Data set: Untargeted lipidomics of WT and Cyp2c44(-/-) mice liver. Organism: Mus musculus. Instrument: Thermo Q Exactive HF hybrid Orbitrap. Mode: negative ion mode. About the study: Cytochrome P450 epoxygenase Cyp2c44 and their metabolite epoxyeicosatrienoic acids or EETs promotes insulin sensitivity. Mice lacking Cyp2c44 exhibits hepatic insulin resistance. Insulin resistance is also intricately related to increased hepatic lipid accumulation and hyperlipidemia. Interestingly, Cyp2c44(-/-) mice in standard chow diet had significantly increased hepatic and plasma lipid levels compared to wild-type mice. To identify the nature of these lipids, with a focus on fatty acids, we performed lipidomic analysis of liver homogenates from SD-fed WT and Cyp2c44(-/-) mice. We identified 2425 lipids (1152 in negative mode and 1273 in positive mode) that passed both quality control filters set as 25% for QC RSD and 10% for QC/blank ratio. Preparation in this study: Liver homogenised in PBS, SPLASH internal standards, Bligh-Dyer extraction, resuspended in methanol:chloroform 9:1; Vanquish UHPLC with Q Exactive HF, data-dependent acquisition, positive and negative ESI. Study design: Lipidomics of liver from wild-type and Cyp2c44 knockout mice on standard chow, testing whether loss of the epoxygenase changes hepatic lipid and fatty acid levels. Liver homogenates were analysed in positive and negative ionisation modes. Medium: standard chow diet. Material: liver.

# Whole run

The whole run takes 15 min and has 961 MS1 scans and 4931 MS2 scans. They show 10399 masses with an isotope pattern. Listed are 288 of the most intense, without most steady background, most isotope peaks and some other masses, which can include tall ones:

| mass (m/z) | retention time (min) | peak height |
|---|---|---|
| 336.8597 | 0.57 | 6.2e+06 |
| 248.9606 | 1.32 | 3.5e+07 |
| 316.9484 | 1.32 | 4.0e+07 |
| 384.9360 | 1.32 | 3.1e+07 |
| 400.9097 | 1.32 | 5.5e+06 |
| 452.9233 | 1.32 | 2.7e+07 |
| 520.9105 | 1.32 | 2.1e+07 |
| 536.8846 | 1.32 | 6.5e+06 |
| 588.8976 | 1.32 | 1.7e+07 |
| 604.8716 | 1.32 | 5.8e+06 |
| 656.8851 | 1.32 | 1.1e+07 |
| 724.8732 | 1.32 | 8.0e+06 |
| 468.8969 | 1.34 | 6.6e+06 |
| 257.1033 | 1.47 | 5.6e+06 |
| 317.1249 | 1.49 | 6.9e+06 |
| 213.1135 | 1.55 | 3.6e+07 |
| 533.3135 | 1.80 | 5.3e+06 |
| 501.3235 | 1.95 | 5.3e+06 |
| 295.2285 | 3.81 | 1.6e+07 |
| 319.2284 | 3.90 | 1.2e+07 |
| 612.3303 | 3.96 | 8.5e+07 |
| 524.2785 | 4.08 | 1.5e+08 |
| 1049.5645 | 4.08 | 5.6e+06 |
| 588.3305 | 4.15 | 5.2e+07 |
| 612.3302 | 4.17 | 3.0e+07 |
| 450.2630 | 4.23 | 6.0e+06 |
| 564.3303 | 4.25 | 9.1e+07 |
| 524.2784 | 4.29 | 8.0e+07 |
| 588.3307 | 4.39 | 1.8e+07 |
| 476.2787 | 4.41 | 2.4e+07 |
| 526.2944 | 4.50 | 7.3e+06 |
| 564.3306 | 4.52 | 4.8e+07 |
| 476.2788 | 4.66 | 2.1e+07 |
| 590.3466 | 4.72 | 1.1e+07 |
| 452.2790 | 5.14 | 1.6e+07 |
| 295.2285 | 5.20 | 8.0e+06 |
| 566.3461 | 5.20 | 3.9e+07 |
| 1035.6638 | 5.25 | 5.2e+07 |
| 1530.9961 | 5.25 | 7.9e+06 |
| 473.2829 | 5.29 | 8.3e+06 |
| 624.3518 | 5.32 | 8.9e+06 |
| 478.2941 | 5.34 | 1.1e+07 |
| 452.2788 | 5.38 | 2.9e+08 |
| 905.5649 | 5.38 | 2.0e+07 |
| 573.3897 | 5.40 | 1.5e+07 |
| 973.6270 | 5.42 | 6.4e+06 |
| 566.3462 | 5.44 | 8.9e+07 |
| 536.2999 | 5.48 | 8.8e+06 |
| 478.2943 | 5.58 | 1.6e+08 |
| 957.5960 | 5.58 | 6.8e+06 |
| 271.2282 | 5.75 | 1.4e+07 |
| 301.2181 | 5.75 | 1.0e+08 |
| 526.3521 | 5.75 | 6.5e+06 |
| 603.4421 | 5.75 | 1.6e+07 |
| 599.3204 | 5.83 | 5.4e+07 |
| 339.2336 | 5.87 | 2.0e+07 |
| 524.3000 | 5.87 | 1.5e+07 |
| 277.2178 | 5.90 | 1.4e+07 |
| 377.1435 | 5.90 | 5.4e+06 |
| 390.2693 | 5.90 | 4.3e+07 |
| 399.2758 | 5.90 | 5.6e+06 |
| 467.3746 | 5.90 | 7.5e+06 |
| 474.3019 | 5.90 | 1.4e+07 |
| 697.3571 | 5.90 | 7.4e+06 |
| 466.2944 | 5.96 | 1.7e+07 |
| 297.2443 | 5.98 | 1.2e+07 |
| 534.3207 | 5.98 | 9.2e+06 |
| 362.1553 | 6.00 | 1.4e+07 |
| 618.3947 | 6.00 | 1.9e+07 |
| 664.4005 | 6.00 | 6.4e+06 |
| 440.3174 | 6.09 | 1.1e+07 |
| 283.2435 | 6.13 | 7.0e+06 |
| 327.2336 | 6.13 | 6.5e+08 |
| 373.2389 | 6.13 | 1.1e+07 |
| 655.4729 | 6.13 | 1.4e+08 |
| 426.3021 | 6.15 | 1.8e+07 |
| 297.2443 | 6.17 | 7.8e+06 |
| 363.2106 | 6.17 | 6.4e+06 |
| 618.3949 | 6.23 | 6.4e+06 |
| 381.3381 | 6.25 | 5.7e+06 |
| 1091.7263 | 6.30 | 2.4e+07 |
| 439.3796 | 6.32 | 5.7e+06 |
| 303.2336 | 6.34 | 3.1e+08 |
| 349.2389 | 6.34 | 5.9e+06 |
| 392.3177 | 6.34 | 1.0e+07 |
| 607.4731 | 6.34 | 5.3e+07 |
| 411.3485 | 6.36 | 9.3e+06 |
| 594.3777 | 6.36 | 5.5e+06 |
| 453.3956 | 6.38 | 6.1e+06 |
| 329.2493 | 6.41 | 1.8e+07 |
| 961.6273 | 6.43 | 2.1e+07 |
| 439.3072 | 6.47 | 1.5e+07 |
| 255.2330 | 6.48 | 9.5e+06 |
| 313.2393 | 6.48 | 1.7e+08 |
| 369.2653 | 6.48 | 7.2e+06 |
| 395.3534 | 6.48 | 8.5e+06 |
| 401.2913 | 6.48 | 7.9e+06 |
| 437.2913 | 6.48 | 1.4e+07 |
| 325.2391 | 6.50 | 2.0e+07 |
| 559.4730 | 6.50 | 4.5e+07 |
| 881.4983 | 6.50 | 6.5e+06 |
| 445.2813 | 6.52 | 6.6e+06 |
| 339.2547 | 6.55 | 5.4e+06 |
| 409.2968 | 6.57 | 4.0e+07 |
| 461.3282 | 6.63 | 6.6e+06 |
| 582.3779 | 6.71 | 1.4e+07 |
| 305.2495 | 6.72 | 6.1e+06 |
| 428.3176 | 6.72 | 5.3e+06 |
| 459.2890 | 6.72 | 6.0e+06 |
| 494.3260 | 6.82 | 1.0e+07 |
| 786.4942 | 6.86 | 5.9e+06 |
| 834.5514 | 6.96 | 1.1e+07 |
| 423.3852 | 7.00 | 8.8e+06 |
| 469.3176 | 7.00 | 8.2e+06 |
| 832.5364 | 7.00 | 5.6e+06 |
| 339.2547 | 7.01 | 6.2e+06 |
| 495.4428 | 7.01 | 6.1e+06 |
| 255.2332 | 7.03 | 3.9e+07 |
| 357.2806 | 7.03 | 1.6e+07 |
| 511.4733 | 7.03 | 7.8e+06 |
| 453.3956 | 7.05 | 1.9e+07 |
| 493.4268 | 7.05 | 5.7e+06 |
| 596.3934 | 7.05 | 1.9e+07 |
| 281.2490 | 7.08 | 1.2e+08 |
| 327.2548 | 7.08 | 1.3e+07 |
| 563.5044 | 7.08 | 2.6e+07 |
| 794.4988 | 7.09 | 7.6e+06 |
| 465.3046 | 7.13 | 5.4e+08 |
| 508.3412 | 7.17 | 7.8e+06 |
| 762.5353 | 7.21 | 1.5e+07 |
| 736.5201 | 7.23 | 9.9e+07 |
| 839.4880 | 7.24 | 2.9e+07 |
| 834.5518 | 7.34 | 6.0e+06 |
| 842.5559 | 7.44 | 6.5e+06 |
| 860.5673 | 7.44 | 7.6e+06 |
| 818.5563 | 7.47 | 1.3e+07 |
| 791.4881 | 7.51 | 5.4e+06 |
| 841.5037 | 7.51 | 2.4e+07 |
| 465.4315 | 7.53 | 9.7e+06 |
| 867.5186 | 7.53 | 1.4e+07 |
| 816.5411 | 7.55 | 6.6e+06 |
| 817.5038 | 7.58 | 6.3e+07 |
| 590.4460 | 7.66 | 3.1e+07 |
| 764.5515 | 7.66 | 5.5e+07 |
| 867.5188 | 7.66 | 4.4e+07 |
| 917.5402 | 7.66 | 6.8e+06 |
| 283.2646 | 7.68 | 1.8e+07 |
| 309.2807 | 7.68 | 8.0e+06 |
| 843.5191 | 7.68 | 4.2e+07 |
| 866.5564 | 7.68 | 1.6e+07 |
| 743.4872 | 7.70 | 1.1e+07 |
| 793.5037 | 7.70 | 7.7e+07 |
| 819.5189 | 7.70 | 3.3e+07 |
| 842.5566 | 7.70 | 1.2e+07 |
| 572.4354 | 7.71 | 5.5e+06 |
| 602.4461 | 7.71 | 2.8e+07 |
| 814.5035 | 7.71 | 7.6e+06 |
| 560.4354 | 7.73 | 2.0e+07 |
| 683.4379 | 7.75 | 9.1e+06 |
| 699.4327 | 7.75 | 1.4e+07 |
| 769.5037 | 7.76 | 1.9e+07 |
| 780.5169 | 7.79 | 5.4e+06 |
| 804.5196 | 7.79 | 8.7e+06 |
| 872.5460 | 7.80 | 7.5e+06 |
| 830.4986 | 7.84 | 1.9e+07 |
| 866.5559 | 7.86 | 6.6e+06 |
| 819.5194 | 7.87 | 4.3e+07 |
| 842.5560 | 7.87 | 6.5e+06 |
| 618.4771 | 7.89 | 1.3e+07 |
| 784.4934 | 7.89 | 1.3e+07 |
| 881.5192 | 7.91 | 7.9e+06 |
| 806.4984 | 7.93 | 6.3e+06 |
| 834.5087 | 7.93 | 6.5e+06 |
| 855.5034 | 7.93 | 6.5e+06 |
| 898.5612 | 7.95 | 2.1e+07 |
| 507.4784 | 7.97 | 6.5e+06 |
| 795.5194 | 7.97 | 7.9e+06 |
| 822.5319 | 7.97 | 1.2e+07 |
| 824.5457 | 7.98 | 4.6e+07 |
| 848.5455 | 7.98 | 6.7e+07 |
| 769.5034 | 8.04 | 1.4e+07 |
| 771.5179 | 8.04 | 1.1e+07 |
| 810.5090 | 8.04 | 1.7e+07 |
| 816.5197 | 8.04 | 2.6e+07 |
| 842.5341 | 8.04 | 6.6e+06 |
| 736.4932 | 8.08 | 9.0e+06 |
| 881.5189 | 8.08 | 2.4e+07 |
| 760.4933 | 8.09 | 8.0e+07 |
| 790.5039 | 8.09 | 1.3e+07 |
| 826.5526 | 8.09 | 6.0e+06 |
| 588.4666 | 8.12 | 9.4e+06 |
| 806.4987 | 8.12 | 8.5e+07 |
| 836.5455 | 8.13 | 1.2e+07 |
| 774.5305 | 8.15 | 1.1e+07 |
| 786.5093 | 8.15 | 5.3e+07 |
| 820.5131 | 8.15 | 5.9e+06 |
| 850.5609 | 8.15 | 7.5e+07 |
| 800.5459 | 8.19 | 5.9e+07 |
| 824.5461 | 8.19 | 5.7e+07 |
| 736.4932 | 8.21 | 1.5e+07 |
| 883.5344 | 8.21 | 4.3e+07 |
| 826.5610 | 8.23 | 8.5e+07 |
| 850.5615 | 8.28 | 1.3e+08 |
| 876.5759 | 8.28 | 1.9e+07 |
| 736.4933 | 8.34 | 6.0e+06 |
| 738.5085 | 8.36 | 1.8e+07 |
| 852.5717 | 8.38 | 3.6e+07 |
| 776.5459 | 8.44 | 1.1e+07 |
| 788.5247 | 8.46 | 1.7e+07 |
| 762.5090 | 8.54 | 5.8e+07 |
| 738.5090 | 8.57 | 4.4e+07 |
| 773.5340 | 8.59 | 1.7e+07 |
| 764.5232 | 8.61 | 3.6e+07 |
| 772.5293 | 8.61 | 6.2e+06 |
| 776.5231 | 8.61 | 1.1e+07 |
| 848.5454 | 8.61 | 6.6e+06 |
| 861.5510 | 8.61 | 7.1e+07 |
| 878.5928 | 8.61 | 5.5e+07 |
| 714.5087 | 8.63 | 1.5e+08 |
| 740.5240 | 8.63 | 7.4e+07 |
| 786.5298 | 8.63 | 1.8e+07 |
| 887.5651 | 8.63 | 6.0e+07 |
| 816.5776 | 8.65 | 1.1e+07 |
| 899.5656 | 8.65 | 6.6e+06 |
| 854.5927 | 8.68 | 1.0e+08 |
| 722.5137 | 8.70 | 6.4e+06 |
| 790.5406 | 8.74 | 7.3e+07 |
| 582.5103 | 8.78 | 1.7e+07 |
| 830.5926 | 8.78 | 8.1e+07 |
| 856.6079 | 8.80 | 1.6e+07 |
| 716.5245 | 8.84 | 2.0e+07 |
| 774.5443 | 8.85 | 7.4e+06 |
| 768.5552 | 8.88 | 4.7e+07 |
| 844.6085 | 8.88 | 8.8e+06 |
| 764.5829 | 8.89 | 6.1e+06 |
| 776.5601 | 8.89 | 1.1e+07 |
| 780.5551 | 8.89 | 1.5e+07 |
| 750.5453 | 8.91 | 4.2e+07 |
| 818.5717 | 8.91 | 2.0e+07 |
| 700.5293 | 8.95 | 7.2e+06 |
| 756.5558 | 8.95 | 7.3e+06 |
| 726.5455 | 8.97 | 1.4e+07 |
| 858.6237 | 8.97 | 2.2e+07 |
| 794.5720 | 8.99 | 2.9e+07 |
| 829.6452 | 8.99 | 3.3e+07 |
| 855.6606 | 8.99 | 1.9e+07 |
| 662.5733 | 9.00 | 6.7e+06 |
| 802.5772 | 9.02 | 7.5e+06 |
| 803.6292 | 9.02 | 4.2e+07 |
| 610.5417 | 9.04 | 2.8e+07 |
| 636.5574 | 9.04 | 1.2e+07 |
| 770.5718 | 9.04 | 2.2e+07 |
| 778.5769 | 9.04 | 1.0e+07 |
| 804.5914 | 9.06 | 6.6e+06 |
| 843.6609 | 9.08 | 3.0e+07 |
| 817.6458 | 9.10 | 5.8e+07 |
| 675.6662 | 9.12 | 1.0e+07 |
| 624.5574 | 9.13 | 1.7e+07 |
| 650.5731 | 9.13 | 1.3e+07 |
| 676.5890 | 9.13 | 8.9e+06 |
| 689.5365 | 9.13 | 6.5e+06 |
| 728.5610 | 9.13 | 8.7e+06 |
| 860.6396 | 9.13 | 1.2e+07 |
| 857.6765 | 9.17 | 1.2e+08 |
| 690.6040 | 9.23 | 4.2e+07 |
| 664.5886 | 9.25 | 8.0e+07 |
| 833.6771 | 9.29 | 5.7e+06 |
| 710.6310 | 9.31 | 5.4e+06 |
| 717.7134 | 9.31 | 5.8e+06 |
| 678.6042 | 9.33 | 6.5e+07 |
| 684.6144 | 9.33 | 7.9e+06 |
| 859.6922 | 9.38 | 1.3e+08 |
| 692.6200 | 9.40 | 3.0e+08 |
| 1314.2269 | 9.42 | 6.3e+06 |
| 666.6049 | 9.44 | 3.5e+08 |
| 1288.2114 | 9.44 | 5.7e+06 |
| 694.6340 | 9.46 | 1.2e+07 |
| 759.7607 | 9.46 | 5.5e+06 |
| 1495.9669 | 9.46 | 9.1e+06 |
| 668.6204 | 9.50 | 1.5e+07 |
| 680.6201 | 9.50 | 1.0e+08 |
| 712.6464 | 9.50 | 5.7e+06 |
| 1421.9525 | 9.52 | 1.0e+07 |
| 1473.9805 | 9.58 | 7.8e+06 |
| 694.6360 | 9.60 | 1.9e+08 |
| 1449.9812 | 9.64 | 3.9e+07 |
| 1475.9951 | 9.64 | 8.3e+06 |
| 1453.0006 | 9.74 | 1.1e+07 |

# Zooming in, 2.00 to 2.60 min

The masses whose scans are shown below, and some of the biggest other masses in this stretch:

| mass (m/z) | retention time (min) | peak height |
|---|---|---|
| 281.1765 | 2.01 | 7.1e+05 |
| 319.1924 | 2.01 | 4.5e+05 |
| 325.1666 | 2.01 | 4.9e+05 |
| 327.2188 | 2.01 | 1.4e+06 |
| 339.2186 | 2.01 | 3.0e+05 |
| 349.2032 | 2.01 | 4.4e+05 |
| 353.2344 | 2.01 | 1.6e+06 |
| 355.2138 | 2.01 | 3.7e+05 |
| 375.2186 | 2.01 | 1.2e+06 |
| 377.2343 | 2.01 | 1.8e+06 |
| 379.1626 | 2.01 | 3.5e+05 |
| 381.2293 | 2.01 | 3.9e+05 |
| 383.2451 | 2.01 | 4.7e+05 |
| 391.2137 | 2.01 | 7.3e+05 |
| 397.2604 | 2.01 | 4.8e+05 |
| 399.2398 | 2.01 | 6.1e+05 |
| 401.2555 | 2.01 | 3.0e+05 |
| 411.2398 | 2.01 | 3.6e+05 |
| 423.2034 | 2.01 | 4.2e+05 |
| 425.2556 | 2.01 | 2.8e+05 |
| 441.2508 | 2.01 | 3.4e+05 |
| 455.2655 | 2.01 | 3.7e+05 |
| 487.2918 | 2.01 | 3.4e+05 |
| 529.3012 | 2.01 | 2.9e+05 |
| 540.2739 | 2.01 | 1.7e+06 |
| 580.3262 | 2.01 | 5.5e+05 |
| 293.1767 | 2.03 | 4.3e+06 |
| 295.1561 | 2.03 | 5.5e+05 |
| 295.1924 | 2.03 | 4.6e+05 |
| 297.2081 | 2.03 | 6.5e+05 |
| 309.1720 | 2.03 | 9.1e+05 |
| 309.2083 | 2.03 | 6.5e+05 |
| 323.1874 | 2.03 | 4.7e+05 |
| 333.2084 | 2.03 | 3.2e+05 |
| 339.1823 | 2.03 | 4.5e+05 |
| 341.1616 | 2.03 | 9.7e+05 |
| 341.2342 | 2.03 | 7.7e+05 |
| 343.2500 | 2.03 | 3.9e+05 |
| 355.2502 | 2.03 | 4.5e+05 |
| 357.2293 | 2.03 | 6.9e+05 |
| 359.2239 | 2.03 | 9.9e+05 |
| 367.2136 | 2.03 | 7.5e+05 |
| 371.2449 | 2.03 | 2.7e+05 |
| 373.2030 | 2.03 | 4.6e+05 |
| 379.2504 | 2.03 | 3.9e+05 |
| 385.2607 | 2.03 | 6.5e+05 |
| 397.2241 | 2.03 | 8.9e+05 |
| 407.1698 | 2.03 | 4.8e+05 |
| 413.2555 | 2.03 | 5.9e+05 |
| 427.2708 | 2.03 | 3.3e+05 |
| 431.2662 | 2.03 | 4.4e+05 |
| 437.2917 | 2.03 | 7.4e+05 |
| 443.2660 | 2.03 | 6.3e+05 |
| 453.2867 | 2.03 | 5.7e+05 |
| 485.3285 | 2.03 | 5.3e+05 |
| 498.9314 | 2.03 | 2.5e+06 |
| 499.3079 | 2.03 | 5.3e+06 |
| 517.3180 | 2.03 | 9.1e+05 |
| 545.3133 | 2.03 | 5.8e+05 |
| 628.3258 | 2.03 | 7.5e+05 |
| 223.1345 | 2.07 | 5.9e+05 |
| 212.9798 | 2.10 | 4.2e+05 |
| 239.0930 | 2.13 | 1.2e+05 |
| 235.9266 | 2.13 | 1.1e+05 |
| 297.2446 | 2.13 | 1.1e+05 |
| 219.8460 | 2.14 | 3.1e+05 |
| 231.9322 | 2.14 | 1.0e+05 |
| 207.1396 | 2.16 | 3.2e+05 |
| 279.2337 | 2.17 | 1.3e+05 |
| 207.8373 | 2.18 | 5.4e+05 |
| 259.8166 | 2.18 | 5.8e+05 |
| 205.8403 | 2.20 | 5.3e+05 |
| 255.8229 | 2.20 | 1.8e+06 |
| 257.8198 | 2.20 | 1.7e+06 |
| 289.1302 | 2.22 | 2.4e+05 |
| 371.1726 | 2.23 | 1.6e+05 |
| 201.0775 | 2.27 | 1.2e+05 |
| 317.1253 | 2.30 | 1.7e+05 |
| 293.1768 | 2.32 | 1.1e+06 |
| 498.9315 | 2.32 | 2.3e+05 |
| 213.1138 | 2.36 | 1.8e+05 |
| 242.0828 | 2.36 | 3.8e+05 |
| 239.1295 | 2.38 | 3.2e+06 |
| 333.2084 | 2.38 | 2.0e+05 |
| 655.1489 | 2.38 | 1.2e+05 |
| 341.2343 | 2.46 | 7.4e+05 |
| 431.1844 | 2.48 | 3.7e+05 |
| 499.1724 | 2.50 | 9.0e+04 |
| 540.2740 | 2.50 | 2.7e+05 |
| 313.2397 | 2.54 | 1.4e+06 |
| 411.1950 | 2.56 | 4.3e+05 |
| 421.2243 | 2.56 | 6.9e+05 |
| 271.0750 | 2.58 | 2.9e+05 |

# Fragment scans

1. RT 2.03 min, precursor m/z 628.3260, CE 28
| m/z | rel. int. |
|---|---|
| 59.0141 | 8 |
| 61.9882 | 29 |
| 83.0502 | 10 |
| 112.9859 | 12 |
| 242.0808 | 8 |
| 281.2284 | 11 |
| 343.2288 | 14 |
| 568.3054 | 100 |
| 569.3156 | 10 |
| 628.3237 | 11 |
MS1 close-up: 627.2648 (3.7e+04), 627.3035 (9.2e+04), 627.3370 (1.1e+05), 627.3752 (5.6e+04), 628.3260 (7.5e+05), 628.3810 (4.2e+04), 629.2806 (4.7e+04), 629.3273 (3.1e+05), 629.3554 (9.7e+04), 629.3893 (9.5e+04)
Neutral losses: C2H4O2 to 568.3054. Fragments with one fitting formula: 83.0502 C5H7O-, 59.0141 C2H3O2-. No confident formula. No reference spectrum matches.

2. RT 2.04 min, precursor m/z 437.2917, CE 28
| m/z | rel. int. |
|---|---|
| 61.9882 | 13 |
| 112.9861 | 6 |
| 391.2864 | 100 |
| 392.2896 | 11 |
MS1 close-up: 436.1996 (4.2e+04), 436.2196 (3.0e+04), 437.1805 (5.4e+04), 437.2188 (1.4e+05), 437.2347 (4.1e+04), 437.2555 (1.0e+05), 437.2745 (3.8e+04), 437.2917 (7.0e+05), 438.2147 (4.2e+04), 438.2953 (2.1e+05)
Composition C25H41O6-; not identified further. This scan alone may not settle the call. Estimated probability 0.94.
Peak assignments:
- 391.2864 = C24H39O4- (loss of CH2O2)

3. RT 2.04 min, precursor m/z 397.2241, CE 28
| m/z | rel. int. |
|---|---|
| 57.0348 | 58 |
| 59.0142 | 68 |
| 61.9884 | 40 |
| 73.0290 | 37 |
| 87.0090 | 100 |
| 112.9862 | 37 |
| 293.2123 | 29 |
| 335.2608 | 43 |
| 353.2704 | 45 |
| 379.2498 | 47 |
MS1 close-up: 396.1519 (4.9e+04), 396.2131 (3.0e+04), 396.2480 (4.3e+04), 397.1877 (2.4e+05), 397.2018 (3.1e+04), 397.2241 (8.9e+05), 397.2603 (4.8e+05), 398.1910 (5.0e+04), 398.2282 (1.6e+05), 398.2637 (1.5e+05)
Best ion formula, uncertain: C21H33O7-. Estimated probability 0.76.
Peak assignments:
- 293.2123 = C18H29O3-
- 87.0090 = C3H3O3-
- 73.0290 = C3H5O2-
- 59.0142 = C2H3O2-
- 57.0348 = C3H5O-

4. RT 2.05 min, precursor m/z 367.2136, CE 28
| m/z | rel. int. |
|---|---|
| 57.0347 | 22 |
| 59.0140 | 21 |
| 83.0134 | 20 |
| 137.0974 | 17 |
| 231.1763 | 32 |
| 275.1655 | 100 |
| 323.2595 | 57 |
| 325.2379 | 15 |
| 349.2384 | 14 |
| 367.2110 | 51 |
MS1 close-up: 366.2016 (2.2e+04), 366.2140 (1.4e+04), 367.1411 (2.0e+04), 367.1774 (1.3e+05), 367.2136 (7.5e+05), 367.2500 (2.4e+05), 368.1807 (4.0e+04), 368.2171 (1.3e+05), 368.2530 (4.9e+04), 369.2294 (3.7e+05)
Best ion formula, uncertain: C20H31O6-. Estimated probability 0.79.
Peak assignments:
- 367.2110 = C20H31O6- precursor
- 275.1655 = C17H23O3- (loss of C3H8O3)
- 231.1763 = C16H23O-
- 137.0974 = C9H13O-
- 83.0134 = C4H3O2-
- 59.0140 = C2H3O2-
- 57.0347 = C3H5O-

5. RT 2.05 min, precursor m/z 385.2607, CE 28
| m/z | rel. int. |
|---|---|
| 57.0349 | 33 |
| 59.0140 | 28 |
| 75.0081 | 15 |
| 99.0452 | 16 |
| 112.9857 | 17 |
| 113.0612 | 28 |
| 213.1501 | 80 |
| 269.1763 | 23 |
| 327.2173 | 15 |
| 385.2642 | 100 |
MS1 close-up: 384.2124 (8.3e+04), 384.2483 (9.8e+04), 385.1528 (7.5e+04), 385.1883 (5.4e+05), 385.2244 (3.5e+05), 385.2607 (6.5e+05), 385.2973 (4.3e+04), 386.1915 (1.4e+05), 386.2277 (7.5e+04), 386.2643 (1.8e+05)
Formula candidates: C21H37O6- 0.82. Assuming C21H37O6-: fragment formulas: 327.2173 C18H31O5-, 269.1763 C15H25O4-, 213.1501 C12H21O3-, 113.0612 C6H9O2-, 99.0452 C5H7O2-, 75.0081 C2H3O3-, 59.0140 C2H3O2-, 57.0349 C3H5O-. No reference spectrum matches. The spectrum may be mixed.

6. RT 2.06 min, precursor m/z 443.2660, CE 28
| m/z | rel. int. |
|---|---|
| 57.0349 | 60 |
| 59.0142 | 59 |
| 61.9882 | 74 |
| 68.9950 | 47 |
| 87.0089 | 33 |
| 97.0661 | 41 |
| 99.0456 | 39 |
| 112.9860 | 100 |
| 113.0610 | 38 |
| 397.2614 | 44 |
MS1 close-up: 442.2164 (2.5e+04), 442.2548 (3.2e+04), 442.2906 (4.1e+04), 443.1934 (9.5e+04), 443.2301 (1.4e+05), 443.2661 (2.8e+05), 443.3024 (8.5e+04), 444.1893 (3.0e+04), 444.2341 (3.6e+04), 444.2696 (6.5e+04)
Best ion formula, uncertain: C23H39O8-. Another ion of the same compound would help confirm this. Estimated probability 0.64. The spectrum may be mixed.
Peak assignments:
- 397.2614 = C22H37O6- (loss of CH2O2)
- 113.0610 = C6H9O2-
- 99.0456 = C5H7O2-
- 97.0661 = C6H9O-
- 87.0089 = C3H3O3-
- 59.0142 = C2H3O2-
- 57.0349 = C3H5O-

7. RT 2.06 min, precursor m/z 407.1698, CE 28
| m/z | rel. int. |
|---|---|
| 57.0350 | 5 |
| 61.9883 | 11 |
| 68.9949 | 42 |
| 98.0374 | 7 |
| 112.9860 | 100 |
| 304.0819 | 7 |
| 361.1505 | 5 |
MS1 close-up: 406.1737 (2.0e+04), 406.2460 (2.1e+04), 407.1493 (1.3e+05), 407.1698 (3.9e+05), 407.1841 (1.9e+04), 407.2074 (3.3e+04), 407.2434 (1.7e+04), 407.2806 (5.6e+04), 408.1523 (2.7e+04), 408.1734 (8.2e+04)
Composition C19H26F3O6-; not identified further. Another ion of the same compound would help confirm this. Estimated probability 0.95.
Peak assignments:
- 112.9860 = C2F3O2-
- 68.9949 = CF3-
- 57.0350 = C3H5O-

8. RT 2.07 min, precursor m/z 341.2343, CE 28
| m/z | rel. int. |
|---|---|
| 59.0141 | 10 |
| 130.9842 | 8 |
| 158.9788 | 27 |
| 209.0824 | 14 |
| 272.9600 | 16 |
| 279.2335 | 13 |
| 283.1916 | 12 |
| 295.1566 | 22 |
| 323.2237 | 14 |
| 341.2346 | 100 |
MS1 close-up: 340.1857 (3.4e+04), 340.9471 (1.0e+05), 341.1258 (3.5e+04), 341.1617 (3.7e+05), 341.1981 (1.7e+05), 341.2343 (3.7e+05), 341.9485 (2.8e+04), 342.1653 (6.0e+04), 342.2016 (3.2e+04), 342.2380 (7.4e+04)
Best ion formula, uncertain: C19H33O5-. This scan alone may not settle the call. The spectrum may be mixed.

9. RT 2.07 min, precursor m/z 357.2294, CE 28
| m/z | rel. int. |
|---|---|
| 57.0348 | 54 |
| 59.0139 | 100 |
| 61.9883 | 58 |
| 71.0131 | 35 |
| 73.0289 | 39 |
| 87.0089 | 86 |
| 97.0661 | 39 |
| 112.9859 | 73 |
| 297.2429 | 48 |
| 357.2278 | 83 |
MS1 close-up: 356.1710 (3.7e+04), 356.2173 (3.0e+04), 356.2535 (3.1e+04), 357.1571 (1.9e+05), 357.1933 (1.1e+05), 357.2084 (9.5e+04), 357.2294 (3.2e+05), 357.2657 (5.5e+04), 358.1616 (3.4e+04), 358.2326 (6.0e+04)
Best ion formula, uncertain: C19H33O6-. Another ion of the same compound would help confirm this. Estimated probability 0.84. The spectrum may be mixed.
Peak assignments:
- 357.2278 = C19H33O6- precursor
- 97.0661 = C6H9O-
- 87.0089 = C3H3O3-
- 73.0289 = C3H5O2-
- 71.0131 = C3H3O2-
- 59.0139 = C2H3O2-
- 57.0348 = C3H5O-

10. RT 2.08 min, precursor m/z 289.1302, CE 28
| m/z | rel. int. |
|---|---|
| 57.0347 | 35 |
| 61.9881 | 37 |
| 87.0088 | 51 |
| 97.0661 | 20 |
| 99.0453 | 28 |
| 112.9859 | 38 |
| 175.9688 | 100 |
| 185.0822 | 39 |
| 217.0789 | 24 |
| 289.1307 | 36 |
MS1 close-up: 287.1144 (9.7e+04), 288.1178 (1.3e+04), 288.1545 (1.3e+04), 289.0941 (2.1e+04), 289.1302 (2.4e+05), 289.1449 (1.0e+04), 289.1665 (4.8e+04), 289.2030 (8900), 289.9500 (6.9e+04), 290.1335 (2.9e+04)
Best ion formula, uncertain: C13H21O7-. This scan alone may not settle the call. Estimated probability 0.71.
Peak assignments:
- 289.1307 = C13H21O7- precursor
- 185.0822 = C9H13O4-
- 99.0453 = C5H7O2-
- 97.0661 = C6H9O-
- 87.0088 = C3H3O3-
- 57.0347 = C3H5O-

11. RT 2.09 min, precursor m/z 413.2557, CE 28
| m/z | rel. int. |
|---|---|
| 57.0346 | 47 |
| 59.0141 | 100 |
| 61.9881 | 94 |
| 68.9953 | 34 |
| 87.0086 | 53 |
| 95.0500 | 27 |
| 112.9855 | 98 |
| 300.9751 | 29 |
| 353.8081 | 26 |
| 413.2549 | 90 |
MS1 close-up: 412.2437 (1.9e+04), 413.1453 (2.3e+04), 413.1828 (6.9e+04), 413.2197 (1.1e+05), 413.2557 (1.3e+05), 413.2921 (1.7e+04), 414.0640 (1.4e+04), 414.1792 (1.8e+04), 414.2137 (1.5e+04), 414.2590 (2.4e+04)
Best ion formula, uncertain: C22H37O7-. Another ion of the same compound would help confirm this. Much of the strong signal is not assigned to this ion. The spectrum may be mixed.

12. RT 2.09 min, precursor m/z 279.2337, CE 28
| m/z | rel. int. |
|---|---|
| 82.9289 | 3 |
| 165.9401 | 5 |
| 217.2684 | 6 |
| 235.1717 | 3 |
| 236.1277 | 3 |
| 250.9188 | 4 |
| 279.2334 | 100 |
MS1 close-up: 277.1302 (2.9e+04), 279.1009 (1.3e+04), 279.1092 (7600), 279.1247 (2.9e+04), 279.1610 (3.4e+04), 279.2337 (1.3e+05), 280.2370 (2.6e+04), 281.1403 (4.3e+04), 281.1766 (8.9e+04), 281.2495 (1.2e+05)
Best ion formula, uncertain: C18H31O2-.

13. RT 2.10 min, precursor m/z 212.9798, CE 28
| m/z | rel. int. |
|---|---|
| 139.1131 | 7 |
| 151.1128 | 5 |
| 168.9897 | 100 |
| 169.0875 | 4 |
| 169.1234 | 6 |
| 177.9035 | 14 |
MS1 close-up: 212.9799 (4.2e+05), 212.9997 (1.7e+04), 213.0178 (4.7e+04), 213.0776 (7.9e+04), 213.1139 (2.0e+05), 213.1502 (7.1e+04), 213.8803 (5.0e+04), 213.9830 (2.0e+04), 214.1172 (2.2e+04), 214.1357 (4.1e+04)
[M-H]- of C4HF7O2; probably PFBA, O=C(O)C(F)(F)C(F)(F)C(F)(F)F or a near isomer. Estimated probability 0.84. Likely class: Alkyl halides. The spectrum may be mixed.
Peak assignments:
- 168.9897 = C3F7- (loss of CO2)
Possible structures for C4HF7O2 [M-H]- (probability):
- 0.48 PFBA, O=C(O)C(F)(F)C(F)(F)C(F)(F)F
- 0.52 not listed

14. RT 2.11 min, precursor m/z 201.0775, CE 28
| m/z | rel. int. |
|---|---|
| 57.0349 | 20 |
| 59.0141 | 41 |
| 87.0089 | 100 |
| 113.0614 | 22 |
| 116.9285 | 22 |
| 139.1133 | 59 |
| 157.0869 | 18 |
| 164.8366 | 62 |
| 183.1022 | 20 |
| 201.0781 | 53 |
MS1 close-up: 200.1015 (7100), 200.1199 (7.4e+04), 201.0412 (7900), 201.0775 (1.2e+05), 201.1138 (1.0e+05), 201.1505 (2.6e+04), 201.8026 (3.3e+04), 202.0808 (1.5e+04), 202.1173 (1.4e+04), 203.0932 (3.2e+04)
Best ion formula, uncertain: C9H13O5-. The call may need more than this one scan. Estimated probability 0.60. The spectrum may be mixed.
Peak assignments:
- 201.0781 = C9H13O5- precursor
- 157.0869 = C8H13O3- (loss of CO2)
- 113.0614 = C6H9O2- (loss of C3H4O3)
- 87.0089 = C3H3O3-
- 59.0141 = C2H3O2-
- 57.0349 = C3H5O-

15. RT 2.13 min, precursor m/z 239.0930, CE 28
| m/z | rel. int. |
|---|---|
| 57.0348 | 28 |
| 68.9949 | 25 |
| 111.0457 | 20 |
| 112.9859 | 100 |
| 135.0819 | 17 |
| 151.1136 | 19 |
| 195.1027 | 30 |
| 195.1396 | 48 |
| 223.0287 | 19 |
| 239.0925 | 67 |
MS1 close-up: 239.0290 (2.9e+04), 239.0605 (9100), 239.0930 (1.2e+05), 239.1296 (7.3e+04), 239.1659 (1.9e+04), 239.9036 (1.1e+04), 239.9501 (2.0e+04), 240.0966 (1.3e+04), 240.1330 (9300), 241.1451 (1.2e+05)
Composition C12H15O5-; not identified further. This scan alone may not settle the call. The spectrum may be mixed.

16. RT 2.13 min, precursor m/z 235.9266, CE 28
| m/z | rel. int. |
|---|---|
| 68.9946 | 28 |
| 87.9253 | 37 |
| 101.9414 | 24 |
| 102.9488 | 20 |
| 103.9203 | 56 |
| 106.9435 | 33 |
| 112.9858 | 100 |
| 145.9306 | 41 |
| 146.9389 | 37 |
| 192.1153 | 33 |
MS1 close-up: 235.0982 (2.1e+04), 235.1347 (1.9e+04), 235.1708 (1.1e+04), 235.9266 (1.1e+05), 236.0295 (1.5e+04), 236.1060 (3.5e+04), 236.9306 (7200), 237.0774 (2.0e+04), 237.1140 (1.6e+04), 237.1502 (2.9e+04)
Reads as inorganic or metal-containing ion. Estimated probability 0.80.

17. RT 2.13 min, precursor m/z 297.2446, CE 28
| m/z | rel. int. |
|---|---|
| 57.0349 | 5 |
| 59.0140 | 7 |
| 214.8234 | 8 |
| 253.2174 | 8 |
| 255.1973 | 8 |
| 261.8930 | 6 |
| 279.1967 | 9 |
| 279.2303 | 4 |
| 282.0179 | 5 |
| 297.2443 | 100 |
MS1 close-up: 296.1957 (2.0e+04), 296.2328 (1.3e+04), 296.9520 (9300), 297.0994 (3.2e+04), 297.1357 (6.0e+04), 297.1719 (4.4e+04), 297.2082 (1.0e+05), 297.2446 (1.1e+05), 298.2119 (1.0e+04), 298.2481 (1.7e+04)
Best ion formula, uncertain: C18H33O3-. The spectrum may be mixed.

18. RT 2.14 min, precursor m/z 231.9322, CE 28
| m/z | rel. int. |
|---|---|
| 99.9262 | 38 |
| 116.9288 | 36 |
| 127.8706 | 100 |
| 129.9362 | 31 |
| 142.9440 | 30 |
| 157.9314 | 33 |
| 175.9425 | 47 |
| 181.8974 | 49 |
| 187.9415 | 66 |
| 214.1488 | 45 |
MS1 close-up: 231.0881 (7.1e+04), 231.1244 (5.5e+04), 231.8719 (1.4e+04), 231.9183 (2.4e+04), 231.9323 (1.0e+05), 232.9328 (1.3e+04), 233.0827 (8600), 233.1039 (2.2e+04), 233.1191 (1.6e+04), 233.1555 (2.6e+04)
Reads as inorganic or metal-containing ion. Estimated probability 0.80.

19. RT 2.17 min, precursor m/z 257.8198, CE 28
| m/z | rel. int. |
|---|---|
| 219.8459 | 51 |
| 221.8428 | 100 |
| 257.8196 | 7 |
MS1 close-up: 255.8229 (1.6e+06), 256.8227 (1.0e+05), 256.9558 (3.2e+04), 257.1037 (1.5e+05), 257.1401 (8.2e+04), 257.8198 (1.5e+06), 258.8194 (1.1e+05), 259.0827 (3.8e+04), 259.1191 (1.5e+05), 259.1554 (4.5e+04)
Reads as inorganic or metal-containing ion. Estimated probability 0.80.

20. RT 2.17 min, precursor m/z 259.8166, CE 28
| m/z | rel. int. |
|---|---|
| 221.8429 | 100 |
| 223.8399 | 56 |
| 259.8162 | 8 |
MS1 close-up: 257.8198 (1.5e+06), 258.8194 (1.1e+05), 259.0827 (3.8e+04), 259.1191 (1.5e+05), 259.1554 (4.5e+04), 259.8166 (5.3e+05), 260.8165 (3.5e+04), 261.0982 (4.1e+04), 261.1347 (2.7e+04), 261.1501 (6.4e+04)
Reads as inorganic or metal-containing ion. Estimated probability 0.80.

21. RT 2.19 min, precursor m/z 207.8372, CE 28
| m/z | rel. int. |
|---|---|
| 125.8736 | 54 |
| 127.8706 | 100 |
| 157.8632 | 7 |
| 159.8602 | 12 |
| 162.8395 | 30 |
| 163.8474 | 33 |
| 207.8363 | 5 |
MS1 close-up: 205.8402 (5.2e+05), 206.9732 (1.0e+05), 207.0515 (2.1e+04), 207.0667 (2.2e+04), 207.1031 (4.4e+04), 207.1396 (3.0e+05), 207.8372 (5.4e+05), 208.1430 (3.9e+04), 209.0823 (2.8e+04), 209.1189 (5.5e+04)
Reads as inorganic or metal-containing ion. Estimated probability 0.80.

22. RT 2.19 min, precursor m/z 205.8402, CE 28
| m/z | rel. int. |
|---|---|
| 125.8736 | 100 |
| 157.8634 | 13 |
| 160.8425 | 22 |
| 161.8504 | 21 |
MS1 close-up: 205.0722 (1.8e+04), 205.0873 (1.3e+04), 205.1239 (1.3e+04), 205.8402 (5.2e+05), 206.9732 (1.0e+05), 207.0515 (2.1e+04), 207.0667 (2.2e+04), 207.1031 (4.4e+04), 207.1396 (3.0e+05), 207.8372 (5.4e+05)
Reads as inorganic or metal-containing ion. Estimated probability 0.80.

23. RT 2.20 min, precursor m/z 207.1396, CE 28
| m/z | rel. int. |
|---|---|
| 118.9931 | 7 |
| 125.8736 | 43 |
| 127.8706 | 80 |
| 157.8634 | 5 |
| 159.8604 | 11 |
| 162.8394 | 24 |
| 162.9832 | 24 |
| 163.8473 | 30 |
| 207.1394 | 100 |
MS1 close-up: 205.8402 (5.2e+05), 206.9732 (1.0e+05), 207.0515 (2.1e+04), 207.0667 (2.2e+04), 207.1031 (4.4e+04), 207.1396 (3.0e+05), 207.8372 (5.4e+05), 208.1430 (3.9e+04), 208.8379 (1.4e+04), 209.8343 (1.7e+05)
Reads as inorganic or metal-containing ion. Estimated probability 0.80. The spectrum may be mixed.

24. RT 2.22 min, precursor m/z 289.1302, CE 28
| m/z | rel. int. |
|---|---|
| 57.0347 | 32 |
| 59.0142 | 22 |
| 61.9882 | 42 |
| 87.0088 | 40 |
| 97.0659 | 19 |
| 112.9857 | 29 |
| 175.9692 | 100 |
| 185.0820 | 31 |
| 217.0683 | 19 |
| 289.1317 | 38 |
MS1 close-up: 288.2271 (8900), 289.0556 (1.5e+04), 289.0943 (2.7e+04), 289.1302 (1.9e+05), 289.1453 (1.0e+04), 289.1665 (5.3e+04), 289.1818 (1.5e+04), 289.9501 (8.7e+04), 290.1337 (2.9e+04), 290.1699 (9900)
Fragments with one fitting formula: 97.0659 C6H9O-, 87.0088 C3H3O3-, 59.0142 C2H3O2-, 57.0347 C3H5O-. No confident formula. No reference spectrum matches.

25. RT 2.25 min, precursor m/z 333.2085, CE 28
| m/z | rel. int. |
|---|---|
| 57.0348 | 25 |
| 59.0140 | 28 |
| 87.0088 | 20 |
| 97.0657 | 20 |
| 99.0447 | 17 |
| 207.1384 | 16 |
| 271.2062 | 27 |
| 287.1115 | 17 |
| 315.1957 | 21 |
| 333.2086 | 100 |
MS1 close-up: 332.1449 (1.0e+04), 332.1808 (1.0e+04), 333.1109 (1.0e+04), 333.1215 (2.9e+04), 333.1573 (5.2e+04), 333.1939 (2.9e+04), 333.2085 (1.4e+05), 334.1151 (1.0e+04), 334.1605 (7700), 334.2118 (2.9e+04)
Best ion formula, uncertain: C20H29O4-. Estimated probability 0.85. The spectrum may be mixed.
Peak assignments:
- 333.2086 = C20H29O4- precursor
- 271.2062 = C19H27O- (loss of CH2O3)
- 99.0447 = C5H7O2-
- 97.0657 = C6H9O-
- 87.0088 = C3H3O3-
- 59.0140 = C2H3O2-
- 57.0348 = C3H5O-

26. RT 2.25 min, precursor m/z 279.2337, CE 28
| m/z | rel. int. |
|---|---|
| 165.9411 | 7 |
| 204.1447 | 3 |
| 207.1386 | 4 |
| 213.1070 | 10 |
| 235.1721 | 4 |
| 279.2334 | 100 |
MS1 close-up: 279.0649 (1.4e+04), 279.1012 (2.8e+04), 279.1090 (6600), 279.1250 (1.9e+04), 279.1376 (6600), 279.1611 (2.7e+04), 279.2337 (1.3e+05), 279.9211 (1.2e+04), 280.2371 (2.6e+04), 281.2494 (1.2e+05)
Composition C18H31O2-; not identified further.

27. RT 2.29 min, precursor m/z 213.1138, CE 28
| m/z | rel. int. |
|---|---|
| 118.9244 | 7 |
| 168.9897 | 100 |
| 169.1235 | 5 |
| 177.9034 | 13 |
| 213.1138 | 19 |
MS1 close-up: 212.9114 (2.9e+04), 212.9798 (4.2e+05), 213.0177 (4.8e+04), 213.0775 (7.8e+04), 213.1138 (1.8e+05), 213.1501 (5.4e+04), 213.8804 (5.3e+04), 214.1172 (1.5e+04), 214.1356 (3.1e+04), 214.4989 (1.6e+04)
Best ion formula, uncertain: C11H17O4-. The call may need more than this one scan. Much of the strong signal is not assigned to this ion. The spectrum may be mixed.

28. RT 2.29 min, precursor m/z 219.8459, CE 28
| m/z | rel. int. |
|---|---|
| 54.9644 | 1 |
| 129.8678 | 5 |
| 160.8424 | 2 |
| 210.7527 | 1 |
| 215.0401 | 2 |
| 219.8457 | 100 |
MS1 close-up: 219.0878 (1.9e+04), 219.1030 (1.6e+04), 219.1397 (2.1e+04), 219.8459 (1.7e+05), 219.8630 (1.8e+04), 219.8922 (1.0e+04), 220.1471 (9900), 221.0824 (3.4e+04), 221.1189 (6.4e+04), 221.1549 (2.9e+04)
Reads as inorganic or metal-containing ion. Estimated probability 0.65.

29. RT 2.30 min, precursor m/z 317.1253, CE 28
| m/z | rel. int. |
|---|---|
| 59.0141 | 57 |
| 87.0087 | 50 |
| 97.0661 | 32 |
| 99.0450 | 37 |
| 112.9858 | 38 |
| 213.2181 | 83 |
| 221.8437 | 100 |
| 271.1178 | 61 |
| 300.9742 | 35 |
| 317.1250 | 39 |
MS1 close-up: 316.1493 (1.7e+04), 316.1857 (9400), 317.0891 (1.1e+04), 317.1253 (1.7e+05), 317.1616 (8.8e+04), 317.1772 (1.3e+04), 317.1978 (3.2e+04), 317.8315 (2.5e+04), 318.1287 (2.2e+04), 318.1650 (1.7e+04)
Best ion formula, uncertain: C14H21O8-. This scan alone may not settle the call. The spectrum may be mixed.

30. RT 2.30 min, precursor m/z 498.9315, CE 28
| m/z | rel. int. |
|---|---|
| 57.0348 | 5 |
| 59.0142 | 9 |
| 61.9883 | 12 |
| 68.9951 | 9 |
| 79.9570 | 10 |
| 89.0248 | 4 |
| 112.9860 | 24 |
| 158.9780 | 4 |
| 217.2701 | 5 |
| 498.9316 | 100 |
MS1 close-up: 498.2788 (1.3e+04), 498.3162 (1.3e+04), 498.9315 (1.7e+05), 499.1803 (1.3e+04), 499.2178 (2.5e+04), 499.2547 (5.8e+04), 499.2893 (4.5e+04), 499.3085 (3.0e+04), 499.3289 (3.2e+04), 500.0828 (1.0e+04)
Fragments with one fitting formula: 89.0248 C3H5O3-, 59.0142 C2H3O2-, 57.0348 C3H5O-. Often a marker: 89.0248 (lactate); isomers are possible. No confident formula. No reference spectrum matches. The spectrum may be mixed.

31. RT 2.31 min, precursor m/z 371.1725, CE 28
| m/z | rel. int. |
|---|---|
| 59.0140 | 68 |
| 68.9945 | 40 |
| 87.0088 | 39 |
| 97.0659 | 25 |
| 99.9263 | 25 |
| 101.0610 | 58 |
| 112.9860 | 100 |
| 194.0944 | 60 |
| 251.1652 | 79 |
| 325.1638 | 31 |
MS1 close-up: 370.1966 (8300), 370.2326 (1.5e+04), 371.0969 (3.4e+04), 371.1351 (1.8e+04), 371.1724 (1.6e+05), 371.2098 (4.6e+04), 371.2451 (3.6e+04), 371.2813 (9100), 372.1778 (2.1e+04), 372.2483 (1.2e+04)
Fragments with one fitting formula: 101.0610 C5H9O2-, 97.0659 C6H9O-, 87.0088 C3H3O3-, 59.0140 C2H3O2-. No confident formula. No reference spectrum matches.

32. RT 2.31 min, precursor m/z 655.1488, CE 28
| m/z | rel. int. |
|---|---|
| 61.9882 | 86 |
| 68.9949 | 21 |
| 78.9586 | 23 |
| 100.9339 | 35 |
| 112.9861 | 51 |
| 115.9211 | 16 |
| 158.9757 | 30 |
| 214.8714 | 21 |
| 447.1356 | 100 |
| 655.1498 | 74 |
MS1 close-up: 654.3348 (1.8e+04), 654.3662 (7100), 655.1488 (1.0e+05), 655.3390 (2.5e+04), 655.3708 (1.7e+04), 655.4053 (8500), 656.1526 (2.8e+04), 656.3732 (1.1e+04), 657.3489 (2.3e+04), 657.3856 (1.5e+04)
No confident formula. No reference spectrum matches.

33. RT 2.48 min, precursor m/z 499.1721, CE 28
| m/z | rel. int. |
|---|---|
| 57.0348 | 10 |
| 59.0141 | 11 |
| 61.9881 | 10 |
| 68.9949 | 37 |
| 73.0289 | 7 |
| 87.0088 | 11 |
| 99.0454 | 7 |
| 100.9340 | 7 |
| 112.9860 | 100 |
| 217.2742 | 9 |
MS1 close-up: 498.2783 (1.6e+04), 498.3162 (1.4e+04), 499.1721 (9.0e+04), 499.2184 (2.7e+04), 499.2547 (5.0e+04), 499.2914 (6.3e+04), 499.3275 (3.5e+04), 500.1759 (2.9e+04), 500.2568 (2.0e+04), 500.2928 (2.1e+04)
Fragments with one fitting formula: 99.0454 C5H7O2-, 87.0088 C3H3O3-, 59.0141 C2H3O2-, 57.0348 C3H5O-. No confident formula. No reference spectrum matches. The spectrum may be mixed.

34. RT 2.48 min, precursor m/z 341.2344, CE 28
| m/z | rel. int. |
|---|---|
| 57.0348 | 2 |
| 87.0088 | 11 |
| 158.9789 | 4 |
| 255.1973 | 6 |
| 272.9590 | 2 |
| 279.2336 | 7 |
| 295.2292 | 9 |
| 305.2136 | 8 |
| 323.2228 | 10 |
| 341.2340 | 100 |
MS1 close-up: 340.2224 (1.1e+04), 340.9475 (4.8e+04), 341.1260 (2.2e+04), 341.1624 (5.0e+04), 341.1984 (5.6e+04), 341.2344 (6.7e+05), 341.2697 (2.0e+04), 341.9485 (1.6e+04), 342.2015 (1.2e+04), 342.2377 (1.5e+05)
Best ion formula, uncertain: C19H33O5-. Estimated probability 0.83.
Peak assignments:
- 341.2340 = C19H33O5- precursor
- 323.2228 = C19H31O4- (loss of H2O)
- 305.2136 = C19H29O3- (loss of 2 H2O)
- 295.2292 = C18H31O3- (loss of CH2O2)
- 279.2336 = C18H31O2- (loss of CH2O3)
- 255.1973 = C15H27O3- (loss of C4H6O2)
- 87.0088 = C3H3O3-
- 57.0348 = C3H5O-

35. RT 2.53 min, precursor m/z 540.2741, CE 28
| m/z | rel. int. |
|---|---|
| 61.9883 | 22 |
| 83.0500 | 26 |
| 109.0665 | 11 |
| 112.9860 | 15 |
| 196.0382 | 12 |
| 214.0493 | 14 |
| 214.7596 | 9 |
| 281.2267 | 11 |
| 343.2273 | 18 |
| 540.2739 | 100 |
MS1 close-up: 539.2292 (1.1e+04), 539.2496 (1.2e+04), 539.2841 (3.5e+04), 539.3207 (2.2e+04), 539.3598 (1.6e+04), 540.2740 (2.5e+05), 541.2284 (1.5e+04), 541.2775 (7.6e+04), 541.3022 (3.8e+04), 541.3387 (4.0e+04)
Composition C27H43NO8P-; not identified further. Estimated probability 0.97. Likely class: Glycerophospholipids.
Peak assignments:
- 540.2739 = C27H43NO8P- precursor
- 281.2267 = C14H34O3P-
- 214.0493 = C5H13NO6P-
- 196.0382 = C5H11NO5P-
- 109.0665 = C7H9O-
- 83.0500 = C5H7O-

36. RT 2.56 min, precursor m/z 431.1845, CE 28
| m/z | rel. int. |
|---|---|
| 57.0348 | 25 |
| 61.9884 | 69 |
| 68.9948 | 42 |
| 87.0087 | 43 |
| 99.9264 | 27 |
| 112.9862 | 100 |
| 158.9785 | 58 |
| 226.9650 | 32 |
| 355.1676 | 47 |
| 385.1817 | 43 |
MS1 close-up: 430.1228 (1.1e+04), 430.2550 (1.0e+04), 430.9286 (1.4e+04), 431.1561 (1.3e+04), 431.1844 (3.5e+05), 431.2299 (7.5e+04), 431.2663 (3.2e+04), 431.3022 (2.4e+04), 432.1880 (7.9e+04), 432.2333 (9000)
Fragments with one fitting formula: 87.0087 C3H3O3-, 57.0348 C3H5O-. No confident formula. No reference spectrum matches.

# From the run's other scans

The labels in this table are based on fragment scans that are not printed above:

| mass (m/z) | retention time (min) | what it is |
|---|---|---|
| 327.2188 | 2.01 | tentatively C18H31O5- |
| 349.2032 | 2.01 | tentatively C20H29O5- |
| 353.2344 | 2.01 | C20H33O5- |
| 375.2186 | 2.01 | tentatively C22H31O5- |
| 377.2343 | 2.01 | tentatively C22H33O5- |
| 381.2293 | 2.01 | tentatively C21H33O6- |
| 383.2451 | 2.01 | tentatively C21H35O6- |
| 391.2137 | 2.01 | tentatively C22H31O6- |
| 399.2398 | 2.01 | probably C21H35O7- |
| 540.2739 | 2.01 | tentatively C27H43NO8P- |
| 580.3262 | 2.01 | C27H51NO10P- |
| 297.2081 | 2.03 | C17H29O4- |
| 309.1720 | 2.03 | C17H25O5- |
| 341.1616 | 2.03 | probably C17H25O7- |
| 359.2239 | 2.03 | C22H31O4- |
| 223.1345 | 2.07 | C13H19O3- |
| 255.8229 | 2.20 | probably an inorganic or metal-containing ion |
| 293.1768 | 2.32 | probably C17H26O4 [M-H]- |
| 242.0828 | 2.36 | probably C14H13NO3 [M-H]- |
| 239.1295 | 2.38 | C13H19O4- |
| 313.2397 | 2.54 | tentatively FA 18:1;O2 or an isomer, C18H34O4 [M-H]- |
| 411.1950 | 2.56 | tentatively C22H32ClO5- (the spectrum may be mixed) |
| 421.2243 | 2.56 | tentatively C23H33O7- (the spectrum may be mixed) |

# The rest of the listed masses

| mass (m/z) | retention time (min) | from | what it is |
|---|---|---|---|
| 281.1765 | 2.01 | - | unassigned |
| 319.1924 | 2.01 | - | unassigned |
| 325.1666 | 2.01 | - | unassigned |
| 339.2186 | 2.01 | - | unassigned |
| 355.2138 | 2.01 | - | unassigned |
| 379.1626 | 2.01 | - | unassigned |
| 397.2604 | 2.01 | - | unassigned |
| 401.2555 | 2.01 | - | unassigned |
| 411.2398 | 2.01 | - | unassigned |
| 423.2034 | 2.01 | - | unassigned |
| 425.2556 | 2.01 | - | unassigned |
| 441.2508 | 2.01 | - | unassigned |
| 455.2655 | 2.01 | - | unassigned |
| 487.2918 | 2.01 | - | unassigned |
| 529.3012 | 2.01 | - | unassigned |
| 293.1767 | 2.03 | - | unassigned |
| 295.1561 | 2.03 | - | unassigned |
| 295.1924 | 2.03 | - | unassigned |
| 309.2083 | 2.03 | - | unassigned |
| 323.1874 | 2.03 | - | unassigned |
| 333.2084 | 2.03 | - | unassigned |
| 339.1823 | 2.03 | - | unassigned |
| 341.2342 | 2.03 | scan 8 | tentatively C19H33O5- (the spectrum may be mixed) |
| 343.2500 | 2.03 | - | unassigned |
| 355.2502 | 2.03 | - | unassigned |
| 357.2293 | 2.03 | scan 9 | tentatively C19H33O6- (the spectrum may be mixed) |
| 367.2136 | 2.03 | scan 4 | tentatively C20H31O6- |
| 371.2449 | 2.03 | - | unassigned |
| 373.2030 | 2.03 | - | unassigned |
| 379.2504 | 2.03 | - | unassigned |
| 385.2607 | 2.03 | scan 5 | unassigned |
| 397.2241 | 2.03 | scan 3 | tentatively C21H33O7- |
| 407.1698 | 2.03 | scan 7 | probably C19H26F3O6- |
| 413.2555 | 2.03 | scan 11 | tentatively C22H37O7- (the spectrum may be mixed) |
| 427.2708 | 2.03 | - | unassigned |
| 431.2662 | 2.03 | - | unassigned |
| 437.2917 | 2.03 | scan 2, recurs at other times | probably C25H41O6- (perhaps background, or a peak's tail) |
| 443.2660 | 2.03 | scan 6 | tentatively C23H39O8- (the spectrum may be mixed) |
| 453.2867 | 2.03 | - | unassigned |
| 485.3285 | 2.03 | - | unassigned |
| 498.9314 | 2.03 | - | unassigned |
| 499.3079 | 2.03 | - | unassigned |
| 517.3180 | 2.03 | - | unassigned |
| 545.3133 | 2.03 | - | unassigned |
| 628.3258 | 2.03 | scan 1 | unassigned |
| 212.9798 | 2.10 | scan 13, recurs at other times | likely PFBA or an isomer, C4HF7O2 [M-H]- (the spectrum may be mixed), usually a lab contaminant (perhaps background, or a peak's tail) |
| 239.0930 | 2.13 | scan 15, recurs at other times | probably C12H15O5- (the spectrum may be mixed) (perhaps background, or a peak's tail) |
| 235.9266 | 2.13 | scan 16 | probably an inorganic or metal-containing ion |
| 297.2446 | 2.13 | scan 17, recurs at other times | tentatively C18H33O3- (the spectrum may be mixed) (perhaps background, or a peak's tail) |
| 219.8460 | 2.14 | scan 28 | probably an inorganic or metal-containing ion |
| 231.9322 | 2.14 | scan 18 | probably an inorganic or metal-containing ion |
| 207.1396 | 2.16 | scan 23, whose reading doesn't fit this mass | unassigned |
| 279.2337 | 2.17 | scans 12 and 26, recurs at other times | tentatively C18H31O2- (perhaps background, or a peak's tail) |
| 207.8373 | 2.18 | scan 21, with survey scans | probably an isotope peak of 205.8403 |
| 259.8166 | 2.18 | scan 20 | probably an inorganic or metal-containing ion |
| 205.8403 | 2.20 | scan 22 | probably an inorganic or metal-containing ion |
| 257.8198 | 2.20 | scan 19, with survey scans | probably an isotope peak of 255.8229 |
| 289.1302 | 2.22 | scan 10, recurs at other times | tentatively C13H21O7- (perhaps background, or a peak's tail) |
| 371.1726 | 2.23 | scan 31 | unassigned |
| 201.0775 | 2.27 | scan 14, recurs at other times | tentatively C9H13O5- (the spectrum may be mixed) (perhaps background, or a peak's tail) |
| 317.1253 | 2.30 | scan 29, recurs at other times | tentatively C14H21O8- (the spectrum may be mixed) (perhaps background, or a peak's tail) |
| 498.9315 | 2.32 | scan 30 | unassigned |
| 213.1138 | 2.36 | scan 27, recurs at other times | tentatively C11H17O4- (the spectrum may be mixed) (perhaps background, or a peak's tail) |
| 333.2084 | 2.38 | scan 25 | tentatively C20H29O4- (the spectrum may be mixed) |
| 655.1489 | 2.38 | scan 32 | unassigned |
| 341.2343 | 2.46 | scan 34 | tentatively C19H33O5- |
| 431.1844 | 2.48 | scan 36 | unassigned |
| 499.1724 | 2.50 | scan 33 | unassigned |
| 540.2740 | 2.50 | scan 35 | C27H43NO8P- |
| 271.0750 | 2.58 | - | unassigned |